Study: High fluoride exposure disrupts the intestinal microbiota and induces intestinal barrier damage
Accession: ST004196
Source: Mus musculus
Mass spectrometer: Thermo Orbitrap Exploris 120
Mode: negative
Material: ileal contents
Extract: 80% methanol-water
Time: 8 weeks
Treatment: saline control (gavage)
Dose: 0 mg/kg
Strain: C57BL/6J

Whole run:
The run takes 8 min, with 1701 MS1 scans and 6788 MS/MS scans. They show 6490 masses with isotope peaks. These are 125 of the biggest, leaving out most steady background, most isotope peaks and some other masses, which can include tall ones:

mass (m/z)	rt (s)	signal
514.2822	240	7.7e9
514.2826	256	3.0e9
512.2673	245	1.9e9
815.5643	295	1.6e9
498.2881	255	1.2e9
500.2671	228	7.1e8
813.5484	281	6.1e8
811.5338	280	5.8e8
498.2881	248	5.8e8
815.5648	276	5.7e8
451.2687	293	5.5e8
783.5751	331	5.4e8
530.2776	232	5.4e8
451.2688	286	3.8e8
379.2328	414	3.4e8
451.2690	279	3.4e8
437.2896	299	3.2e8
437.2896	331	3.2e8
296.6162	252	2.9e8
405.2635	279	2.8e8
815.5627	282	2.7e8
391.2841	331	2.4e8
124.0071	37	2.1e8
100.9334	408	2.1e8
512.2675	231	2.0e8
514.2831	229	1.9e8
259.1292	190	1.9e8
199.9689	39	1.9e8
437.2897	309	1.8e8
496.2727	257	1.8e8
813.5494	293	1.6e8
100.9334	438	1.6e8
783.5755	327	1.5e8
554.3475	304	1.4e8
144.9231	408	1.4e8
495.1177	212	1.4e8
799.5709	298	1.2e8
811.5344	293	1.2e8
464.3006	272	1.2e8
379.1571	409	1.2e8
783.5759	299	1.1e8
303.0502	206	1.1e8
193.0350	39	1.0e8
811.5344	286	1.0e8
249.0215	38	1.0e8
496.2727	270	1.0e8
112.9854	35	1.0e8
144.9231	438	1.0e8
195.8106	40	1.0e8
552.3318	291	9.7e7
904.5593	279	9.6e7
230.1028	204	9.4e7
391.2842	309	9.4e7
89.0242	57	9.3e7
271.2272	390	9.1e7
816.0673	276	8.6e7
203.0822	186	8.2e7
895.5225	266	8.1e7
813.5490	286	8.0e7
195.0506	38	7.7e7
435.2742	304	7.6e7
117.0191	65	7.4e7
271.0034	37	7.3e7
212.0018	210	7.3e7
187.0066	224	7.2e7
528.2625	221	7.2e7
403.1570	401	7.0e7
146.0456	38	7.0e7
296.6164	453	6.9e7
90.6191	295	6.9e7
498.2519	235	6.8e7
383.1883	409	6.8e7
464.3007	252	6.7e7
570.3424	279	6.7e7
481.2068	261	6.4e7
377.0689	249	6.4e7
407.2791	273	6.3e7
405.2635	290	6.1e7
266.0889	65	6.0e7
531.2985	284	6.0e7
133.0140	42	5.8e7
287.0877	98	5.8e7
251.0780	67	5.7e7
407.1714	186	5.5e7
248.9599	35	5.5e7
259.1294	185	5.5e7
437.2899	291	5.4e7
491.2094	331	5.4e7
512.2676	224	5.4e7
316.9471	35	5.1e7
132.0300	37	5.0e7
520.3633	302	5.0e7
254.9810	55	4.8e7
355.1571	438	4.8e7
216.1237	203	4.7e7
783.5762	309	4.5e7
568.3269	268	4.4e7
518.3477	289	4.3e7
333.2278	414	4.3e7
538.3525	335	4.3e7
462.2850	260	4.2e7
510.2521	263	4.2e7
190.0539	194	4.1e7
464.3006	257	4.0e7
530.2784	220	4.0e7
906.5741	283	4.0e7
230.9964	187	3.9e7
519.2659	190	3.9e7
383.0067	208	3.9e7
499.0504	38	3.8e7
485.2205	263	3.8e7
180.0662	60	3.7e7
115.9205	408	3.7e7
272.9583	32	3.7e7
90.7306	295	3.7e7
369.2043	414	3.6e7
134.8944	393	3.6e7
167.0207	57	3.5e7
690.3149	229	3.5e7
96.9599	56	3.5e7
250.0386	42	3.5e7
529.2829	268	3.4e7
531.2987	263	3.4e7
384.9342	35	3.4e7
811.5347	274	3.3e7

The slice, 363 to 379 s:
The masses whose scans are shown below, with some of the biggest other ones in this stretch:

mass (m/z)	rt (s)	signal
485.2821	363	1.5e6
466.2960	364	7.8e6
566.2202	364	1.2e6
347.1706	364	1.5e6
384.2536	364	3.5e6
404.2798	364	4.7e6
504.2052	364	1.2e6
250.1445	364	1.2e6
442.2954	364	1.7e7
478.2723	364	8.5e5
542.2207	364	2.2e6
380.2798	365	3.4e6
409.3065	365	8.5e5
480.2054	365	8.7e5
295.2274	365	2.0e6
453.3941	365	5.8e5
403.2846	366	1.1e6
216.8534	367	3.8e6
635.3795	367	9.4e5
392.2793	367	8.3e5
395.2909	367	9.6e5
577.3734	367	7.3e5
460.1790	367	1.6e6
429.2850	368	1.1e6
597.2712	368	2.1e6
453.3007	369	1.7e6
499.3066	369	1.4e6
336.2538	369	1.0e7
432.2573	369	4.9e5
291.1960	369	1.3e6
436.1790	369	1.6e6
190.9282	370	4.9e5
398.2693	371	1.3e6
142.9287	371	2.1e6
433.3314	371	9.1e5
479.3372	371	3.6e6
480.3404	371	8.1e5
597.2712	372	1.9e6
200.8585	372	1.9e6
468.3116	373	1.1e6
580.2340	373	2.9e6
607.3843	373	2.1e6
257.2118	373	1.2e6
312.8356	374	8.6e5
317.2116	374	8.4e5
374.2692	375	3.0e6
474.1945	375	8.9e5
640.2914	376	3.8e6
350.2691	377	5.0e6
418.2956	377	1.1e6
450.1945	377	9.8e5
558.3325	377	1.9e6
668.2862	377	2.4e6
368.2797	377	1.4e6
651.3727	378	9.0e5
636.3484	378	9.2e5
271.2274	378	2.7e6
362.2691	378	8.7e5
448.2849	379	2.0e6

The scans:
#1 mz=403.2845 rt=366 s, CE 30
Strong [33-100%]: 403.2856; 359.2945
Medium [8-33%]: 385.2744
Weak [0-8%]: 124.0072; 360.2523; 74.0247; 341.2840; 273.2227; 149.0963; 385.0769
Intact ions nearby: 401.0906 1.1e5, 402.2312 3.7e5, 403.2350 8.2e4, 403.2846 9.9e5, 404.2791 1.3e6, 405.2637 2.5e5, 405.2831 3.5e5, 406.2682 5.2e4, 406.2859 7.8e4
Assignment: Likely formula C25H40O4 ([M-H]-, ion C25H39O4-). Estimated probability 0.96.
Annotated peaks:
  403.2856 precursor
  385.2744 C25H37O3- (H2O lost)
  359.2945 C24H39O2- (CO2 lost)
  341.2840 C24H37O- (CH2O3 lost)
  273.2227 C19H29O-

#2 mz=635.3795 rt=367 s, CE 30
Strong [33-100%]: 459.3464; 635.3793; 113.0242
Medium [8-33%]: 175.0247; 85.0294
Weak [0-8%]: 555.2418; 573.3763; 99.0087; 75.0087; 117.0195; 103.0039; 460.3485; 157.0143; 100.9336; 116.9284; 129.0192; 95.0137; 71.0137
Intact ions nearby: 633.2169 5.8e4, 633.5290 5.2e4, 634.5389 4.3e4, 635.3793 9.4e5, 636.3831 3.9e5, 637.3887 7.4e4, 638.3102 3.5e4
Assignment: Likely formula C35H56O10 ([M-H]-, ion C35H55O10-). Estimated probability 0.98.
Annotated peaks:
  635.3793 precursor
  459.3464 C29H47O4-
  175.0247 C6H7O6-
  157.0143 C6H5O5-
  117.0195 C4H5O4-
  113.0242 C5H5O3-
  103.0039 C3H3O4-
  99.0087 C4H3O3-
  85.0294 C4H5O2-
  75.0087 C2H3O3-

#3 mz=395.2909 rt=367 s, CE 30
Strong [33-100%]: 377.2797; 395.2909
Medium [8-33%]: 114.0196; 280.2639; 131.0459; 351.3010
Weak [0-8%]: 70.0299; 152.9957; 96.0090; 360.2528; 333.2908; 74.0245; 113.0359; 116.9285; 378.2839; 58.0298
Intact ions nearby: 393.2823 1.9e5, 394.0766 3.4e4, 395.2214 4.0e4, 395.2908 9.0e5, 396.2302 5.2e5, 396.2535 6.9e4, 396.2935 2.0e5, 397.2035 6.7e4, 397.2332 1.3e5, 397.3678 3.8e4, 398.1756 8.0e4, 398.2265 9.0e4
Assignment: Ion formula C22H39N2O4-; adduct and structure open. Estimated probability 1.00. Likely class: Carboxylic acids and derivatives.
Annotated peaks:
  395.2909 precursor
  377.2797 C22H37N2O3- (H2O lost)
  360.2528 C22H34NO3- (H2O + NH3 lost)
  351.3010 C21H39N2O2- (CO2 lost)
  333.2908 C21H37N2O- (CH2O3 lost)
  280.2639 C18H34NO-
  131.0459 C4H7N2O3-
  114.0196 C4H4NO3-
  96.0090 C4H2NO2-
  70.0299 C3H4NO-

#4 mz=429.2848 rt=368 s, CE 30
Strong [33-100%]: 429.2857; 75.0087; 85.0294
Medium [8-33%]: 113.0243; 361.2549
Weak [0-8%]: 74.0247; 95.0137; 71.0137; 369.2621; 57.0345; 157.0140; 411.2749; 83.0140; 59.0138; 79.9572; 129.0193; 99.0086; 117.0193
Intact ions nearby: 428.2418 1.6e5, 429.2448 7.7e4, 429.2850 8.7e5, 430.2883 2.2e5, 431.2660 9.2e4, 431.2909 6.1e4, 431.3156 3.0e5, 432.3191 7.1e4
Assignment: Likely formula C23H42O7 ([M-H]-, ion C23H41O7-). Estimated probability 0.97.
Annotated peaks:
  429.2857 precursor
  411.2749 C23H39O6- (H2O lost)
  157.0140 C6H5O5-
  129.0193 C5H5O4-
  117.0193 C4H5O4-
  113.0243 C5H5O3-
  99.0086 C4H3O3-
  95.0137 C5H3O2-
  85.0294 C4H5O2-
  83.0140 C4H3O2-
  75.0087 C2H3O3-
  71.0137 C3H3O2-
  59.0138 C2H3O2-
  57.0345 C3H5O-

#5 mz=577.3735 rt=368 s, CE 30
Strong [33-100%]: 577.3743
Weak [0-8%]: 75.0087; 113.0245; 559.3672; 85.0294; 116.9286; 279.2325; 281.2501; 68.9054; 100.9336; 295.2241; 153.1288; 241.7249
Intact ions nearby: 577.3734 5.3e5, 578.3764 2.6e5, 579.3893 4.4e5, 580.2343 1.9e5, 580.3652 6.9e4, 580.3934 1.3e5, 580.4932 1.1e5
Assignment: Best ion formula, uncertain: C33H53O8-. This ion alone may not settle the call. Estimated probability 0.53.
Annotated peaks:
  577.3743 precursor
  279.2325 C18H31O2-
  153.1288 C10H17O-
  113.0245 C5H5O3-
  85.0294 C4H5O2-
  75.0087 C2H3O3-

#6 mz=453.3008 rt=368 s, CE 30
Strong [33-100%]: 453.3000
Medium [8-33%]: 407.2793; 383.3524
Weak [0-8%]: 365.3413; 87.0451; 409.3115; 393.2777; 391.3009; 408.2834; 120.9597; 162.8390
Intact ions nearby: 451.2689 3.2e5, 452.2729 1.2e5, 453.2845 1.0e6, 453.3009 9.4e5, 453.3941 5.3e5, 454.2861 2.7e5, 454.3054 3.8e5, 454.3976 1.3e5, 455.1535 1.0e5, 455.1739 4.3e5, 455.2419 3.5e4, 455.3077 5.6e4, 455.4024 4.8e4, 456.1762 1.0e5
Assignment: Likely formula C29H42O4 ([M-H]-, ion C29H41O4-). The spectrum may be mixed.

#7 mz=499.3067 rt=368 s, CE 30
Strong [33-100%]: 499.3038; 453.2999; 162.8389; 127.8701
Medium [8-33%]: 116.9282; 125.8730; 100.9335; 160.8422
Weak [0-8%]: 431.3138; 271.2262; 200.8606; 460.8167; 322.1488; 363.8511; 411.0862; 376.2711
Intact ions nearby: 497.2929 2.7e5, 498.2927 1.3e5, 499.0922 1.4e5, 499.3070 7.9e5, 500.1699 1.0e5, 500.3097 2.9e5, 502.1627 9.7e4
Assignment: Comes out with scan 6, and the two masses fit one molecule, C29H42O4, as [M-H]- there and [M+HCOO]- here. That would make the ion C30H43O6-.

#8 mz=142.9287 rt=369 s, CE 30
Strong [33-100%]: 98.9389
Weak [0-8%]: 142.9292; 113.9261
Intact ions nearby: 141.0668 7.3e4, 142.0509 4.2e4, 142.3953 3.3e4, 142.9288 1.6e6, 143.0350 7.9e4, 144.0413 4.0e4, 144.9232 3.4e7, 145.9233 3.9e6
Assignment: Reads as inorganic or metal-containing ion. A better scan would help confirm this. Estimated probability 0.78.

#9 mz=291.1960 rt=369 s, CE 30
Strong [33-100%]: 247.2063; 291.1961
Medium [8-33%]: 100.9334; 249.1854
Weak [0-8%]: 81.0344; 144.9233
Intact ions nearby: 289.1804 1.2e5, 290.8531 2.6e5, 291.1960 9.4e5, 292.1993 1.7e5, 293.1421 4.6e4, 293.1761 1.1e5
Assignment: Likely formula C18H28O3 ([M-H]-, ion C18H27O3-). Estimated probability 0.99.
Annotated peaks:
  291.1961 precursor
  249.1854 C16H25O2- (C2H2O lost)
  247.2063 C17H27O- (CO2 lost)
  81.0344 C5H5O-

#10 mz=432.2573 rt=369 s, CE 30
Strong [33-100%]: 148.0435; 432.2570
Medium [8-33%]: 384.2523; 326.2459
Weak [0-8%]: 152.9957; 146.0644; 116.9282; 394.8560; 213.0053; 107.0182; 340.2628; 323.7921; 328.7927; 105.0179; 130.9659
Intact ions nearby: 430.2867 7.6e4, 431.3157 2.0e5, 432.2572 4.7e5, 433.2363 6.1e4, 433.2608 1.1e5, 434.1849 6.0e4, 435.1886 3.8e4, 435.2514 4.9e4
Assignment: Best ion formula, uncertain: C25H38NO3S-. This ion alone may not settle the call. Estimated probability 0.64.
Annotated peaks:
  432.2570 precursor
  148.0435 C5H10NO2S-
  146.0644 C6H12NOS-

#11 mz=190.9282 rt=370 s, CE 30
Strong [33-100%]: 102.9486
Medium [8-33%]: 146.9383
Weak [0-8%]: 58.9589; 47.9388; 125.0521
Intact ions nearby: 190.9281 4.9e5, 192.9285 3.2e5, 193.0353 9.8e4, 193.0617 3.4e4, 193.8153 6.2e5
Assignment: Reads as inorganic or metal-containing ion. Estimated probability 0.80.

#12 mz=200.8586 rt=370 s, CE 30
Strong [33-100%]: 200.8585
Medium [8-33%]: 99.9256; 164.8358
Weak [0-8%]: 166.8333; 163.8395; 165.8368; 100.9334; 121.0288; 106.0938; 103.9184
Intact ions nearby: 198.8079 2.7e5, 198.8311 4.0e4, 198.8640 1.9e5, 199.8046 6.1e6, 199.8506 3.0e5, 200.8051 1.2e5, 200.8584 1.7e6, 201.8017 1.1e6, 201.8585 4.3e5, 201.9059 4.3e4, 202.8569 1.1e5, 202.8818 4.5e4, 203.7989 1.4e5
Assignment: Reads as inorganic or metal-containing ion. Estimated probability 0.80.

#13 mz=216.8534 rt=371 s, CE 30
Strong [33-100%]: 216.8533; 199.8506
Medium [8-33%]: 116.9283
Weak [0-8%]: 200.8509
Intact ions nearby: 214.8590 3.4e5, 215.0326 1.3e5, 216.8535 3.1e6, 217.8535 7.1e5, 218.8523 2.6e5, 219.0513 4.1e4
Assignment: Reads as inorganic or metal-containing ion. Estimated probability 0.80.

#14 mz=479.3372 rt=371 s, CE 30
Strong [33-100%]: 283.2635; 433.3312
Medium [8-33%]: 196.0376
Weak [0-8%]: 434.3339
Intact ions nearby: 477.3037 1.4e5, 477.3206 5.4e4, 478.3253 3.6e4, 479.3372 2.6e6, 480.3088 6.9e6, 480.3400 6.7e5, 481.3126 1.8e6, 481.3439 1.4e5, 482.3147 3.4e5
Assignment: Ion formula C28H47O6-; adduct and structure open. Estimated probability 0.99.
Annotated peaks:
  433.3312 C27H45O4- (CH2O2 lost)
  283.2635 C18H35O2-

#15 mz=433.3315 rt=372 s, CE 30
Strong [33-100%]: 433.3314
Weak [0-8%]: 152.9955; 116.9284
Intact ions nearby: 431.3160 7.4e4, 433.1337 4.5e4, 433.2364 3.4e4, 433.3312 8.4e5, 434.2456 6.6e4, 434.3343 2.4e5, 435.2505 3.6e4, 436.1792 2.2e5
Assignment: Appears at about the same time as scan 14, which has this ion among its fragments, so it may be a piece formed before the scan. Going by this scan only: Ion formula C27H45O4-; adduct and structure open. A better scan would help confirm this.

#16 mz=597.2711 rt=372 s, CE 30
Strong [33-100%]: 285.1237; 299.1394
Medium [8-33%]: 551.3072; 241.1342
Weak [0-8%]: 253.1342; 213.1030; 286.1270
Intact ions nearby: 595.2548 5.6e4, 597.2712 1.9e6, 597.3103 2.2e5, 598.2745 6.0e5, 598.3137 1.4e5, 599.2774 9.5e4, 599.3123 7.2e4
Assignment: Likely formula C34H38N4O6 ([M-H]-, ion C34H37N4O6-). Estimated probability 0.88. Likely class: Tetrapyrroles and derivatives.
Annotated peaks:
  299.1394 C17H19N2O3-
  285.1237 C16H17N2O3-
  253.1342 C16H17N2O-
  241.1342 C15H17N2O-

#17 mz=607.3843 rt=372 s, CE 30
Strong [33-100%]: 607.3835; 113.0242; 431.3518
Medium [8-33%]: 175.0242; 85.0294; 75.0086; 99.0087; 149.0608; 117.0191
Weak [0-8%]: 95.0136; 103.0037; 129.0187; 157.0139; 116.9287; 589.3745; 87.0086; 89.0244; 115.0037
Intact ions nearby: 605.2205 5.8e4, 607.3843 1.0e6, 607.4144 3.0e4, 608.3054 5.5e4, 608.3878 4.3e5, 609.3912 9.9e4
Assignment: Ion formula C34H55O9-; adduct and structure open. Estimated probability 0.99.
Annotated peaks:
  607.3835 precursor
  589.3745 C34H53O8- (H2O lost)
  431.3518 C28H47O3-
  175.0242 C6H7O6-
  157.0139 C6H5O5-
  149.0608 C9H9O2-
  129.0187 C5H5O4-
  117.0191 C4H5O4-
  113.0242 C5H5O3-
  103.0037 C3H3O4-
  99.0087 C4H3O3-
  95.0136 C5H3O2-
  85.0294 C4H5O2-
  75.0086 C2H3O3-

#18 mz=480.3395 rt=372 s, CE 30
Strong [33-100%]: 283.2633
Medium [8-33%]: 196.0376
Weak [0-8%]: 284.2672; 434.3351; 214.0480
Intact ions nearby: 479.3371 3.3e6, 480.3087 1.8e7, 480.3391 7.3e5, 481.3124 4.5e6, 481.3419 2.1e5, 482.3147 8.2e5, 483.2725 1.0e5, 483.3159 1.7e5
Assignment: Ion formula C28H47O6-; adduct and structure open. What was isolated is the M+1 isotope of that ion. Estimated probability 0.92. The spectrum may be mixed.

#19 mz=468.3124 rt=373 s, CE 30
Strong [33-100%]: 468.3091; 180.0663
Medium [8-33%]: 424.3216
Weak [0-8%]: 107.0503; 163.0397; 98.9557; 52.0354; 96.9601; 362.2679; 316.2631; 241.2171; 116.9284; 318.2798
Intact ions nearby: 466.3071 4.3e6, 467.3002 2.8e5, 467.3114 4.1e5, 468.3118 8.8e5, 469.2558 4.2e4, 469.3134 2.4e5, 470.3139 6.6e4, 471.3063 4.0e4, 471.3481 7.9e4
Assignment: Likely formula C29H43NO4 ([M-H]-, ion C29H42NO4-). Estimated probability 0.95. Likely class: Carboxylic acids and derivatives.
Annotated peaks:
  468.3091 precursor
  424.3216 C28H42NO2- (CO2 lost)
  180.0663 C9H10NO3-
  163.0397 C9H7O3-
  107.0503 C7H7O-

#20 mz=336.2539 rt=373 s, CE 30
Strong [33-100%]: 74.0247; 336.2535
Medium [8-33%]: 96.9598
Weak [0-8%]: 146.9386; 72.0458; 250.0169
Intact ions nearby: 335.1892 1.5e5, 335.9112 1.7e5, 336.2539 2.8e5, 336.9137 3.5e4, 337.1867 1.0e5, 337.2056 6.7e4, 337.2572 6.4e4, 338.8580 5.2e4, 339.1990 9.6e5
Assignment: Probably FA 18:2 amide of glycine, C20H35NO3, as [M-H]-. Estimated probability 0.81.
Annotated peaks:
  336.2535 precursor
  74.0247 C2H4NO2-
  72.0458 C3H6NO-

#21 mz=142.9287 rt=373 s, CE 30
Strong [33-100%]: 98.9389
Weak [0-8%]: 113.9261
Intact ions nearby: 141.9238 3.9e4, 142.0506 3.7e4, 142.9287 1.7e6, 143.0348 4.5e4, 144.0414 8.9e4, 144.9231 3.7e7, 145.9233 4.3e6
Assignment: Reads as inorganic or metal-containing ion. A better scan would help confirm this. Estimated probability 0.78.

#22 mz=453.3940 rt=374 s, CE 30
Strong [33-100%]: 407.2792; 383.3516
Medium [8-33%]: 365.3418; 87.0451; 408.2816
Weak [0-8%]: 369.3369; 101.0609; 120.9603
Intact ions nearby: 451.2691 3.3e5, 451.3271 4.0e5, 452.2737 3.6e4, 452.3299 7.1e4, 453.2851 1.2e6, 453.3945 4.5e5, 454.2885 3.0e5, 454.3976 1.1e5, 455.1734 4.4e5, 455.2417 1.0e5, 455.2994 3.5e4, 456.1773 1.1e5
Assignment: Ion formula C28H53O4-; adduct and structure open. Some main peaks are unassigned, so the spectrum may be mixed. The spectrum may be mixed.

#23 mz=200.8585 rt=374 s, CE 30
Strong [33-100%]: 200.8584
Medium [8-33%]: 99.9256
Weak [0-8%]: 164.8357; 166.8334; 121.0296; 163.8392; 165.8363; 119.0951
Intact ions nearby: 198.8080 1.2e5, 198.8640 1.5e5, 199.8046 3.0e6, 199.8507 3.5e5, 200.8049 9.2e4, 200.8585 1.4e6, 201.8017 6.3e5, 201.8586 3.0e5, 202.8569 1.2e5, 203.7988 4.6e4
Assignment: Reads as inorganic or metal-containing ion. Estimated probability 0.80.

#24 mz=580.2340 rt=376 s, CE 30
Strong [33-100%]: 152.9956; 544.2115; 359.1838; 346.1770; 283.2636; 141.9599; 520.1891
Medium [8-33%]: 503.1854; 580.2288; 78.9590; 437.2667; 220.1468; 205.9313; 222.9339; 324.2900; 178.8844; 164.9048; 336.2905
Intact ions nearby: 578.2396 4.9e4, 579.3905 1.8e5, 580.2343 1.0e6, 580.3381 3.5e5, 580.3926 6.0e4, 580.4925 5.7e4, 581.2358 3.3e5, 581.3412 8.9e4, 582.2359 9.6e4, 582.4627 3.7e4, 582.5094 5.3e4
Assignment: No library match. Tentative formulas, best first: C25H43NO10PS- 0.08.

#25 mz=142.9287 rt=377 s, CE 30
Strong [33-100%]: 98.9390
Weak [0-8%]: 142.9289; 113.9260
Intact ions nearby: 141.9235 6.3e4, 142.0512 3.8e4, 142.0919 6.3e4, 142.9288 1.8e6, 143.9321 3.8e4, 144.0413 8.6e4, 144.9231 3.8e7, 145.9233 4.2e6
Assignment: Reads as inorganic or metal-containing ion. Estimated probability 0.80.

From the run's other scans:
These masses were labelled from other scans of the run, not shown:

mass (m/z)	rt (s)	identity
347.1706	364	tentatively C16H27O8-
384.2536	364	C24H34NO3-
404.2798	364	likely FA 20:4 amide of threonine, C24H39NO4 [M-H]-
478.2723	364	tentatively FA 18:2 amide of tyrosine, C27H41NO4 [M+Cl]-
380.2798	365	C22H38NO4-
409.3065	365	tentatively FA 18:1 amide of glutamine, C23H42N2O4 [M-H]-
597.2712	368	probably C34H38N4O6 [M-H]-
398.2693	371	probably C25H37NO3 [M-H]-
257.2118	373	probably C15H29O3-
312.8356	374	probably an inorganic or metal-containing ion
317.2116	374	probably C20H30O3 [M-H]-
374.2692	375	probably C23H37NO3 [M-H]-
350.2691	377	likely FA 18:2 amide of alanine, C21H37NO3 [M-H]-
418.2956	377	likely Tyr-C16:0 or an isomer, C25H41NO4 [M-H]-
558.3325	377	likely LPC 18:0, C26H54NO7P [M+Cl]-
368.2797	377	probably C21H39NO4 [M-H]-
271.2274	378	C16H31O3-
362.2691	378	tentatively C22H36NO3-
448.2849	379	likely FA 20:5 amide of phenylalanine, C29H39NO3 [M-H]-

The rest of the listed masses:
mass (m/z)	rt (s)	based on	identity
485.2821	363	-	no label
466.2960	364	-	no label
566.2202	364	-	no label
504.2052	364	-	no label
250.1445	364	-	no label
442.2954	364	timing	probably [M-H]- of the molecule that gives 478.2723 (tentatively FA 18:2 amide of tyrosine)
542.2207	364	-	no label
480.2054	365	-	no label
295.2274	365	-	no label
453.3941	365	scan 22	probably C28H53O4- (the spectrum may be mixed)
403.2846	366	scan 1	probably C25H40O4 [M-H]-
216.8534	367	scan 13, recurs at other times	probably an inorganic or metal-containing ion (perhaps background, or a peak's tail)
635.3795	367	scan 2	probably C35H56O10 [M-H]-
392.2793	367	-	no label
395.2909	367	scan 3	C22H39N2O4-
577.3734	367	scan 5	tentatively C33H53O8-
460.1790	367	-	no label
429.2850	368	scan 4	probably C23H42O7 [M-H]-
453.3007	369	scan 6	probably C29H42O4 [M-H]- (the spectrum may be mixed)
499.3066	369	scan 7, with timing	probably [M+HCOO]- of the molecule that gives 453.3007 (C29H42O4)
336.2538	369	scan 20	likely FA 18:2 amide of glycine, C20H35NO3 [M-H]-
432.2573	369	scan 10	tentatively C25H38NO3S-
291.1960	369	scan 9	probably C18H28O3 [M-H]-
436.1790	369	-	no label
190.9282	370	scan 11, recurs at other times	probably an inorganic or metal-containing ion (perhaps background, or a peak's tail)
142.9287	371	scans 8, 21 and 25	probably an inorganic or metal-containing ion
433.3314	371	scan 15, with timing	C27H45O4-, probably an in-source fragment of the molecule that gives 479.3372 (C28H47O6-)
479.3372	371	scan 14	C28H47O6-
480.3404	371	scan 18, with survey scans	probably an isotope peak of 479.3372
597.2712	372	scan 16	probably C34H38N4O6 [M-H]-
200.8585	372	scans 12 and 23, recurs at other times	probably an inorganic or metal-containing ion (perhaps background, or a peak's tail)
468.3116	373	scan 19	probably C29H43NO4 [M-H]-
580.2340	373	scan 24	no label
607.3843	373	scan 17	C34H55O9-
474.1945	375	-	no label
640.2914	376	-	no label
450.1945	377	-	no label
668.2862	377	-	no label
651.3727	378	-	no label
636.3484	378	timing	probably [M+CF3COO]- of the molecule that gives 558.3325 (likely LPC 18:0)

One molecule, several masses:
- At 364 s, 2 masses probably come from one molecule, tentatively FA 18:2 amide of tyrosine (C27H41NO4): 478.2723 [M+Cl]- and 442.2954 [M-H]-.
- At 369 s, 2 masses probably come from one molecule, C29H42O4: 453.3007 [M-H]- and 499.3066 [M+HCOO]-.
- At 377 s, 2 masses probably come from one molecule, likely LPC 18:0 (C26H54NO7P): 558.3325 [M+Cl]- and 636.3484 [M+CF3COO]-.